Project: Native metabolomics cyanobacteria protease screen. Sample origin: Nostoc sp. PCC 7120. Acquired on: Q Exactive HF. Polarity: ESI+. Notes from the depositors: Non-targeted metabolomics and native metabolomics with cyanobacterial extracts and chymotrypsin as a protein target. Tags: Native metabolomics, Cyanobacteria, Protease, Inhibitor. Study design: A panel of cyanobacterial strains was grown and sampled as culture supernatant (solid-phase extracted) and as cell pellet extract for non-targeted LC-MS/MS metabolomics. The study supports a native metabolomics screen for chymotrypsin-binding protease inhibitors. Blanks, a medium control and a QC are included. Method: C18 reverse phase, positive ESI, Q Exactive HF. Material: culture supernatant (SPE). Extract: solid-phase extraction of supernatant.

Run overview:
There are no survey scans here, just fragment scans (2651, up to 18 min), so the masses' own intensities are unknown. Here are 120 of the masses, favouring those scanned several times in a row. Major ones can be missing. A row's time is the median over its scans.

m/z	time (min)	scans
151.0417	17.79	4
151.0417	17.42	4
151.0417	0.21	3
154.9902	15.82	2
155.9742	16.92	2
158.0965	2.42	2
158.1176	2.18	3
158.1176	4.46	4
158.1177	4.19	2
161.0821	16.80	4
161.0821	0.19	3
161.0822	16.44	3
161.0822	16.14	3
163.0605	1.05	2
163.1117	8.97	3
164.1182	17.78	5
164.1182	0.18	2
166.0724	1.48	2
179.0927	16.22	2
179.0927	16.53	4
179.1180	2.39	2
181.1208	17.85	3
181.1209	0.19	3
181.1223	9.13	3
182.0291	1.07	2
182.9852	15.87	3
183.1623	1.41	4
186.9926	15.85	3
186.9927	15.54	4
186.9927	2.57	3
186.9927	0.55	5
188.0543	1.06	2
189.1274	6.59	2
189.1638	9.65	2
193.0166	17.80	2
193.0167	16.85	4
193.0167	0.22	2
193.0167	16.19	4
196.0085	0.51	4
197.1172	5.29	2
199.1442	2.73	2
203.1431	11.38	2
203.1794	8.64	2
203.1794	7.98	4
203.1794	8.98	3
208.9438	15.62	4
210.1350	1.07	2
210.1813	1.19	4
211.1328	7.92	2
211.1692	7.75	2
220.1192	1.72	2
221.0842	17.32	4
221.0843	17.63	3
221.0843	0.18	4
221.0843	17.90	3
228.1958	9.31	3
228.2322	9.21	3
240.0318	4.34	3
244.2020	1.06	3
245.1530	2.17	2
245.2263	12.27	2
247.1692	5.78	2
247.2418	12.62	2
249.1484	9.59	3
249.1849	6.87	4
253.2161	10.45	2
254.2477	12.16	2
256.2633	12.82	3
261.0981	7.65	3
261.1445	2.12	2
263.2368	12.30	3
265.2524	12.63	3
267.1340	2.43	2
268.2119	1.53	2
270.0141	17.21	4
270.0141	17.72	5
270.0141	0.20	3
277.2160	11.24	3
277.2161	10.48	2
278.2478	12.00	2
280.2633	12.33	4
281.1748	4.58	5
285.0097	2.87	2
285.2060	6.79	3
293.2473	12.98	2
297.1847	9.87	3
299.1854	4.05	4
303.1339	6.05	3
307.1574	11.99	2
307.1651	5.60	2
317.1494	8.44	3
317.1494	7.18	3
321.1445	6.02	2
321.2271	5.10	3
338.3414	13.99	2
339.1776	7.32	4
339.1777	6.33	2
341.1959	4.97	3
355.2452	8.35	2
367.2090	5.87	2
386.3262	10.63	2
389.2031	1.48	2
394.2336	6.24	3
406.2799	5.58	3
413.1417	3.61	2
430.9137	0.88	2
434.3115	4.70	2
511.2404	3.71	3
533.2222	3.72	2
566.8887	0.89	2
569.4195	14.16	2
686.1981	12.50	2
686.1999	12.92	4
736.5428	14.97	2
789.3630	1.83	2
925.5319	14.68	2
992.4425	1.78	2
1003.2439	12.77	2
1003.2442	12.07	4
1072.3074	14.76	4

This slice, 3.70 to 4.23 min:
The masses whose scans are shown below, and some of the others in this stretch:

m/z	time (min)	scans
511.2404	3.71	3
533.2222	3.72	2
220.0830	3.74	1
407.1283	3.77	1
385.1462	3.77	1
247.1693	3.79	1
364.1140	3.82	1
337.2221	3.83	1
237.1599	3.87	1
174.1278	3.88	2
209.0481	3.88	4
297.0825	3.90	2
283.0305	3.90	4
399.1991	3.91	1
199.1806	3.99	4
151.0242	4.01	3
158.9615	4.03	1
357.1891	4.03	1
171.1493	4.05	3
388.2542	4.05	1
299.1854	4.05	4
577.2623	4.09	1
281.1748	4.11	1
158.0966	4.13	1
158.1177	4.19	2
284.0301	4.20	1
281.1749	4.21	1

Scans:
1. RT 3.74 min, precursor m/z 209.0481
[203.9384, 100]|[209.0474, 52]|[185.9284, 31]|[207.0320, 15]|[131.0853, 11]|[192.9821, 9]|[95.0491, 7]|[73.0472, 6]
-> Reads as inorganic or metal-containing ion. Estimated probability 0.80.

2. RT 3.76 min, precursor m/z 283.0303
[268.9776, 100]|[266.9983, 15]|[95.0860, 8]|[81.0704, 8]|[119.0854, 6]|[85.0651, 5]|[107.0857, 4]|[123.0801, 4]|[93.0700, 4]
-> Reads as inorganic or metal-containing ion. This scan alone may not settle the call. Estimated probability 0.78.

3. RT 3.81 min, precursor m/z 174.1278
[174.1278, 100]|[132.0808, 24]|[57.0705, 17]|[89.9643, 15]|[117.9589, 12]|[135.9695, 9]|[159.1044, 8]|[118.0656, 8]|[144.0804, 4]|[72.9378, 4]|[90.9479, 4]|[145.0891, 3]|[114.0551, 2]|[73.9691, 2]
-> [M+H]+ of C12H15N; best candidate, uncertain: 2,2,4-Trimethyl-1,2-dihydroquinoline, CC1=CC(C)(C)Nc2ccccc21. Estimated probability 0.65.
Structure candidates for C12H15N [M+H]+, most likely first: 2,2,4-Trimethyl-1,2-dihydroquinoline, CC1=CC(C)(C)Nc2ccccc21 0.65 | 3-tert-butyl-1H-indole, CC(C)(C)c1c[nH]c2ccccc12 0.06 | 2-tert-butyl-3H-indole, CC(C)(C)C1=Nc2ccccc2C1 0.04 | other 0.25
Annotated peaks: 57.0705 = C4H9+ | 118.0656 = C8H8N+ loss of C4H8 | 132.0808 = C9H10N+ loss of C3H6 | 144.0804 = C10H10N+ loss of C2H6 | 145.0891 = C10H11N+• | 159.1044 = C11H13N+• | 174.1278 = precursor

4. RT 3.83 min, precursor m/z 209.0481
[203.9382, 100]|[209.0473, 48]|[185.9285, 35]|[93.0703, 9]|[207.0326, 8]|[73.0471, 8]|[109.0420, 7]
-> Reads as inorganic or metal-containing ion. Estimated probability 0.80.

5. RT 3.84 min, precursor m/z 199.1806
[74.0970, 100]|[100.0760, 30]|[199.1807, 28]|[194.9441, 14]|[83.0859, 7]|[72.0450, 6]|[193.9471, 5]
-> Likely formula C11H22N2O ([M+H]+, ion C11H23N2O+). Estimated probability 0.95.
Structure candidates for C11H22N2O [M+H]+, most likely first: 3-cyclohexyl-1,1-diethylurea, CCN(CC)C(=O)NC1CCCCC1 0.20 | other 0.80
Annotated peaks: 72.0450 = C3H6NO+ | 74.0970 = C4H12N+ | 83.0859 = C6H11+ | 100.0760 = C5H10NO+ loss of C6H13N | 199.1807 = precursor

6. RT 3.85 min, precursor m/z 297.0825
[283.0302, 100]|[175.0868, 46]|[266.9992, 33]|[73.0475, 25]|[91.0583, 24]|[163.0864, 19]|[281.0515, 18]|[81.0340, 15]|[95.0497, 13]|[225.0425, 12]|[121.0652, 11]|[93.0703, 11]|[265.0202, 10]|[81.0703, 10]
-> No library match. No formula scored well. Low-mass fragments fit 95.0497 C6H7O+, 93.0703 C7H9+, 81.0703 C6H9+, 81.0340 C5H5O+.

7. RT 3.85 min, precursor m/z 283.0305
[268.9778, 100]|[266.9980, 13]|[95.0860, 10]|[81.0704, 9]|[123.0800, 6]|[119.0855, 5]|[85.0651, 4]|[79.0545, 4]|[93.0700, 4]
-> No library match. No formula scored well. Low-mass fragments fit 81.0704 C6H9+.

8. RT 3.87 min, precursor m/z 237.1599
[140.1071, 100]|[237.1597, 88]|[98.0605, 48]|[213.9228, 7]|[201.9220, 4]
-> Best ion formula, uncertain: C13H21N2O2+. Estimated probability 0.79.
Annotated peaks: 98.0605 = C5H8NO+ | 140.1071 = C8H14NO+ loss of C5H7NO | 237.1597 = precursor

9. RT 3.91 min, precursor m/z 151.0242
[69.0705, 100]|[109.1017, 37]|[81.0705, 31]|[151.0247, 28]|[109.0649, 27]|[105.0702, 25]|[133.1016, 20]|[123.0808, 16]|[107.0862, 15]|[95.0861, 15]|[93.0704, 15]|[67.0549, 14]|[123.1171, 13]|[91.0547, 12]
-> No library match. No formula scored well.

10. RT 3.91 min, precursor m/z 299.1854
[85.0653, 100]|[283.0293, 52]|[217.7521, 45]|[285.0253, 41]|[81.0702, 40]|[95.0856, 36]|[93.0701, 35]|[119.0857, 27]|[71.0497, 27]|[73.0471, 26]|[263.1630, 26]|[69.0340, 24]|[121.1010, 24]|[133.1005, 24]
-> Tentatively Artemether, COC1OC2OC3(C)CCC4C(C)CCC(C1C)C24OO3 or a related isomer (C16H26O5, [M+H]+). Estimated probability 0.57.
Structure candidates for C16H26O5 [M+H]+, most likely first: Artemether, COC1OC2OC3(C)CCC4C(C)CCC(C1C)C24OO3 0.33 | CCCC(O)CC1CC2OC2C=CC(O)C(C)(C)C(=O)O1 0.07 | COC1OC(OC(C)=O)C23OCCC2C(C)CCC3C1C 0.05 | other 0.55
Annotated peaks: 69.0340 = C4H5O+ | 71.0497 = C4H7O+ | 81.0702 = C6H9+ | 85.0653 = C5H9O+ | 93.0701 = C7H9+ | 95.0856 = C7H11+ | 119.0857 = C9H11+ | 121.1010 = C9H13+ | 133.1005 = C10H13+

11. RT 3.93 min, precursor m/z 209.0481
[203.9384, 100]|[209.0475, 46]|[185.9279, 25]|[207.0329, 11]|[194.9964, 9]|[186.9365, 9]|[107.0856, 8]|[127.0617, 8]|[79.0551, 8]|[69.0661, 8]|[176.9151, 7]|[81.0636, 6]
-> Reads as inorganic or metal-containing ion. Estimated probability 0.80.

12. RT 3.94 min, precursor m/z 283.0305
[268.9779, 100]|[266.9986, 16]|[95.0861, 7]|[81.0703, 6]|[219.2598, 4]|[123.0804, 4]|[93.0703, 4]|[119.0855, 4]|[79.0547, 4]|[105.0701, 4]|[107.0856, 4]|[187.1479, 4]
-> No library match. No formula scored well. Low-mass fragments fit 81.0703 C6H9+.

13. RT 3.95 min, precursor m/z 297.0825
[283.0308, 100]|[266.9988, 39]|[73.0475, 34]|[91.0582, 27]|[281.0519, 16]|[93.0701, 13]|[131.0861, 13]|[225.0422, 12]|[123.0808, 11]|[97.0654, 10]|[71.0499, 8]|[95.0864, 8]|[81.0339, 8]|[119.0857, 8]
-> Probably not a sample metabolite as such: iron adduct ion, FeC10H25O4S+. Estimated probability 0.68.

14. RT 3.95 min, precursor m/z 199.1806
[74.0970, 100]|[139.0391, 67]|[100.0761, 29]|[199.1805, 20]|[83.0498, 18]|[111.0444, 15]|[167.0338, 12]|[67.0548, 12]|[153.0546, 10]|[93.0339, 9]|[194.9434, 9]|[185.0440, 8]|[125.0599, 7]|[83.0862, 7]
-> Likely formula C11H22N2O ([M+H]+, ion C11H23N2O+). Estimated probability 0.89. Class: Organic carbonic acids and derivatives. This scan alone may not settle the call.
Structure candidates for C11H22N2O [M+H]+, most likely first: 3-cyclohexyl-1,1-diethylurea, CCN(CC)C(=O)NC1CCCCC1 0.18 | other 0.82
Annotated peaks: 67.0548 = C5H7+ | 74.0970 = C4H12N+ | 83.0498 = C5H7O+ | 83.0862 = C6H11+ | 93.0339 = C6H5O+ | 100.0761 = C5H10NO+ loss of C6H13N | 199.1805 = precursor

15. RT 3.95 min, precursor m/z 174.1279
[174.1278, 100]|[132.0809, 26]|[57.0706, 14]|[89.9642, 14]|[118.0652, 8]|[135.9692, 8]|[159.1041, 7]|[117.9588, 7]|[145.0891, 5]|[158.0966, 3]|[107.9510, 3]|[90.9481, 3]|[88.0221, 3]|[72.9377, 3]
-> [M+H]+ of C12H15N; best candidate, uncertain: 2,2,4-Trimethyl-1,2-dihydroquinoline, CC1=CC(C)(C)Nc2ccccc21. Estimated probability 0.64.
Structure candidates for C12H15N [M+H]+, most likely first: 2,2,4-Trimethyl-1,2-dihydroquinoline, CC1=CC(C)(C)Nc2ccccc21 0.64 | 3-tert-butyl-1H-indole, CC(C)(C)c1c[nH]c2ccccc12 0.06 | 2-tert-butyl-3H-indole, CC(C)(C)C1=Nc2ccccc2C1 0.04 | other 0.26
Annotated peaks: 57.0706 = C4H9+ | 118.0652 = C8H8N+ loss of C4H8 | 132.0809 = C9H10N+ loss of C3H6 | 145.0891 = C10H11N+• | 158.0966 = C11H12N+ loss of CH4 | 159.1041 = C11H13N+• | 174.1278 = precursor

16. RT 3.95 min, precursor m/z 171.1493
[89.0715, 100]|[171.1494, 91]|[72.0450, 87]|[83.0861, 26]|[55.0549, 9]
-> Likely formula C9H18N2O ([M+H]+, ion C9H19N2O+). Estimated probability 0.91.
Structure candidates for C9H18N2O [M+H]+, most likely first: 3-Cyclohexyl-1,1-dimethylurea, CN(C)C(=O)NC1CCCCC1 0.28 | other 0.72
Annotated peaks: 55.0549 = C4H7+ | 72.0450 = C3H6NO+ loss of C6H13N | 83.0861 = C6H11+ loss of C3H8N2O | 89.0715 = C3H9N2O+ loss of C6H10 | 171.1494 = precursor

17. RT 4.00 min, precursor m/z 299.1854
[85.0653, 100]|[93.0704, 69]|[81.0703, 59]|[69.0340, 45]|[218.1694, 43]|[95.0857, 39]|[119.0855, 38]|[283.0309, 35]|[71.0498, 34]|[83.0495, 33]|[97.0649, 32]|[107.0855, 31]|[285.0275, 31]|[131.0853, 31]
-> Likely formula C16H26O5 ([M+H]+, ion C16H27O5+). Estimated probability 0.74.
Structure candidates for C16H26O5 [M+H]+, most likely first: Artemether, COC1OC2OC3(C)CCC4C(C)CCC(C1C)C24OO3 0.10 | other 0.90
Annotated peaks: 69.0340 = C4H5O+ | 71.0498 = C4H7O+ | 81.0703 = C6H9+ | 83.0495 = C5H7O+ | 85.0653 = C5H9O+ | 93.0704 = C7H9+ | 95.0857 = C7H11+ | 97.0649 = C6H9O+ | 107.0855 = C8H11+ | 119.0855 = C9H11+ | 131.0853 = C10H11+

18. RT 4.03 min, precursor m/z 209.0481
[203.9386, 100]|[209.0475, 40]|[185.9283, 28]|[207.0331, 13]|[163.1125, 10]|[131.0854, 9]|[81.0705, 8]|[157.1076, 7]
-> Reads as inorganic or metal-containing ion. Estimated probability 0.80.

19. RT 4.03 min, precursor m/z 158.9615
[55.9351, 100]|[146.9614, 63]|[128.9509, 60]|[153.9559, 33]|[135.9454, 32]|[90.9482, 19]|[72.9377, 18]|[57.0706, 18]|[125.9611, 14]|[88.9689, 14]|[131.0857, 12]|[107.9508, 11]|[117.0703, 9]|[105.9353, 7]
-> Reads as salt cluster ion. Estimated probability 0.80.

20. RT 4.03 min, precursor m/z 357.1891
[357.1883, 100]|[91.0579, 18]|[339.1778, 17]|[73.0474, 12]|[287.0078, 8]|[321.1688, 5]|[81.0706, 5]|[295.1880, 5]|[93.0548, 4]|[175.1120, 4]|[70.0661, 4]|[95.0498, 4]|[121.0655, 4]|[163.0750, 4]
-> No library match. No formula scored well. Mass differences fit 2 H2O to 321.1688. Low-mass fragments fit 121.0655 C8H9O+, 93.0548 C3H9O3+.

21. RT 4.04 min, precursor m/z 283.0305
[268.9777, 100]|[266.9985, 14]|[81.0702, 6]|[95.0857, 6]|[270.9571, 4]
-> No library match. No formula scored well. Low-mass fragments fit 81.0702 C6H9+.

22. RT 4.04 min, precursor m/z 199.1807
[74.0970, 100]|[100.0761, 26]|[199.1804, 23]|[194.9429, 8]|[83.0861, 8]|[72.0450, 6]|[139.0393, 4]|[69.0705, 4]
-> Likely formula C11H22N2O ([M+H]+, ion C11H23N2O+). Estimated probability 0.95. Class: Organic carbonic acids and derivatives.
Structure candidates for C11H22N2O [M+H]+, most likely first: 3-cyclohexyl-1,1-diethylurea, CCN(CC)C(=O)NC1CCCCC1 0.20 | other 0.80
Annotated peaks: 69.0705 = C5H9+ | 72.0450 = C3H6NO+ | 74.0970 = C4H12N+ | 83.0861 = C6H11+ | 100.0761 = C5H10NO+ loss of C6H13N | 199.1804 = precursor

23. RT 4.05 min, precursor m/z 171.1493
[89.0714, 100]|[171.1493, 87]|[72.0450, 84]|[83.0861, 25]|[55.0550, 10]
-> Likely formula C9H18N2O ([M+H]+, ion C9H19N2O+). Estimated probability 0.90.
Structure candidates for C9H18N2O [M+H]+, most likely first: 3-Cyclohexyl-1,1-dimethylurea, CN(C)C(=O)NC1CCCCC1 0.28 | other 0.72
Annotated peaks: 55.0550 = C4H7+ | 72.0450 = C3H6NO+ loss of C6H13N | 83.0861 = C6H11+ loss of C3H8N2O | 89.0714 = C3H9N2O+ loss of C6H10 | 171.1493 = precursor

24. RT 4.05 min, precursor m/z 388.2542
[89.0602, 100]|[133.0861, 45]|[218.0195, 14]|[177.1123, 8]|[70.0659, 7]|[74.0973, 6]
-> Likely Octaethylene glycol, OCCOCCOCCOCCOCCOCCOCCOCCO (C16H34O9, [M+NH4]+). Estimated probability 0.89. Class: Organooxygen compounds.
Structure candidates for C16H34O9 [M+NH4]+, most likely first: Octaethylene glycol, OCCOCCOCCOCCOCCOCCOCCOCCO 0.89 | other 0.11
Annotated peaks: 89.0602 = C4H9O2+ (piece *CCOCCO) | 133.0861 = C6H13O3+ (piece *CCOCCOCCO) | 177.1123 = C8H17O4+ (piece *CCOCCOCCOCCO)

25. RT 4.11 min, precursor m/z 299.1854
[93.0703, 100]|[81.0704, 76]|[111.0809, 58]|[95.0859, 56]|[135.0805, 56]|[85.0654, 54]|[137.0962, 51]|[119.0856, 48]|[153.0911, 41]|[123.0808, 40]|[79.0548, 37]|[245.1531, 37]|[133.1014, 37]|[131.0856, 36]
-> Likely formula C16H26O5 ([M+H]+, ion C16H27O5+). Estimated probability 0.75.
Structure candidates for C16H26O5 [M+H]+, most likely first: Artemether, COC1OC2OC3(C)CCC4C(C)CCC(C1C)C24OO3 0.11 | other 0.89
Annotated peaks: 79.0548 = C6H7+ | 81.0704 = C6H9+ | 85.0654 = C5H9O+ | 93.0703 = C7H9+ | 95.0859 = C7H11+ | 111.0809 = C7H11O+ | 119.0856 = C9H11+ | 123.0808 = C8H11O+ | 131.0856 = C10H11+ | 133.1014 = C10H13+ | 135.0805 = C9H11O+ | 137.0962 = C9H13O+ | 153.0911 = C9H13O2+

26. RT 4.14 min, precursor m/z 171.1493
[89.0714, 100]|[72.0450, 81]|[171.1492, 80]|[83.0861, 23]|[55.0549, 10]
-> Likely formula C9H18N2O ([M+H]+, ion C9H19N2O+). Estimated probability 0.90.
Structure candidates for C9H18N2O [M+H]+, most likely first: 3-Cyclohexyl-1,1-dimethylurea, CN(C)C(=O)NC1CCCCC1 0.28 | other 0.72
Annotated peaks: 55.0549 = C4H7+ | 72.0450 = C3H6NO+ loss of C6H13N | 83.0861 = C6H11+ loss of C3H8N2O | 89.0714 = C3H9N2O+ loss of C6H10 | 171.1492 = precursor

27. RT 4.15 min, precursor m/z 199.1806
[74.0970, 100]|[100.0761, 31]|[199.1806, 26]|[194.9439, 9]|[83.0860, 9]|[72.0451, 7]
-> Likely formula C11H22N2O ([M+H]+, ion C11H23N2O+). Estimated probability 0.95. Class: Organic carbonic acids and derivatives.
Structure candidates for C11H22N2O [M+H]+, most likely first: 3-cyclohexyl-1,1-diethylurea, CCN(CC)C(=O)NC1CCCCC1 0.20 | other 0.80
Annotated peaks: 72.0451 = C3H6NO+ | 74.0970 = C4H12N+ | 83.0860 = C6H11+ | 100.0761 = C5H10NO+ loss of C6H13N | 199.1806 = precursor

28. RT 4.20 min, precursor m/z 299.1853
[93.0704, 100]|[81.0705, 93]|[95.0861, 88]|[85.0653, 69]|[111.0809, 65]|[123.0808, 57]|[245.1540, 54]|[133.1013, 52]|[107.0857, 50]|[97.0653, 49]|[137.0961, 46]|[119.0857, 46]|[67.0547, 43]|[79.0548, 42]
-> Likely formula C16H26O5 ([M+H]+, ion C16H27O5+). Estimated probability 0.75.
Structure candidates for C16H26O5 [M+H]+, most likely first: Artemether, COC1OC2OC3(C)CCC4C(C)CCC(C1C)C24OO3 0.11 | other 0.89
Annotated peaks: 67.0547 = C5H7+ | 79.0548 = C6H7+ | 81.0705 = C6H9+ | 85.0653 = C5H9O+ | 93.0704 = C7H9+ | 95.0861 = C7H11+ | 97.0653 = C6H9O+ | 107.0857 = C8H11+ | 111.0809 = C7H11O+ | 119.0857 = C9H11+ | 123.0808 = C8H11O+ | 133.1013 = C10H13+ | 137.0961 = C9H13O+ | 245.1540 = C16H21O2+ loss of 3 H2O

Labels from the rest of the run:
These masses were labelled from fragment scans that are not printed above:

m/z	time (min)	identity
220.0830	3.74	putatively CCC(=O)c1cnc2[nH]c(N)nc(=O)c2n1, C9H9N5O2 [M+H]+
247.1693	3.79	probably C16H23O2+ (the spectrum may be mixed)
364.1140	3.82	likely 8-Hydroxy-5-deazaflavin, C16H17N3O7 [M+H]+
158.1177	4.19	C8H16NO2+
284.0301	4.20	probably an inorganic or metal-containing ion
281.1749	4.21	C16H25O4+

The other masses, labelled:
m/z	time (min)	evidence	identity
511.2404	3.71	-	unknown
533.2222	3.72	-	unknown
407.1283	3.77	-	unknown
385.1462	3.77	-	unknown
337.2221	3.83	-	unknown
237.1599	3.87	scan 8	tentatively C13H21N2O2+
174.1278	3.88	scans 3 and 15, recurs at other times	tentatively 2,2,4-Trimethyl-1,2-dihydroquinoline, C12H15N [M+H]+, usually a lab contaminant (perhaps background, or a peak's tail)
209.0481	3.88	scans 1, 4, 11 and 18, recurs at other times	probably an inorganic or metal-containing ion (perhaps background, or a peak's tail)
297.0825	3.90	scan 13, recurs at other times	probably an iron adduct ion (perhaps background, or a peak's tail)
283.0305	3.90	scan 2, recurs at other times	probably an inorganic or metal-containing ion (perhaps background, or a peak's tail)
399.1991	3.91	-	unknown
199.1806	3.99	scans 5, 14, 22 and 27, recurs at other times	probably C11H22N2O [M+H]+ (perhaps background, or a peak's tail)
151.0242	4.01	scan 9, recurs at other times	unknown (perhaps background, or a peak's tail)
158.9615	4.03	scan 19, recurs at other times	probably a salt cluster ion (perhaps background, or a peak's tail)
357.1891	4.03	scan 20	unknown
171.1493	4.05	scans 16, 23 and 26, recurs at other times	probably C9H18N2O [M+H]+ (perhaps background, or a peak's tail)
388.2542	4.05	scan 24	likely Octaethylene glycol, C16H34O9 [M+NH4]+, usually a lab contaminant
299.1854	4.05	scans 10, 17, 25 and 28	tentatively Artemether or an isomer, C16H26O5 [M+H]+
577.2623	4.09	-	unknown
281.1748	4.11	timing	probably [M+H-H2O]+ of the molecule that gives 299.1854 (tentatively Artemether or an isomer)
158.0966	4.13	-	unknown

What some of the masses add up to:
- At 4.05 min, 2 masses probably come from one molecule, tentatively Artemether or an isomer (C16H26O5): 299.1854 [M+H]+ and 281.1748 [M+H-H2O]+.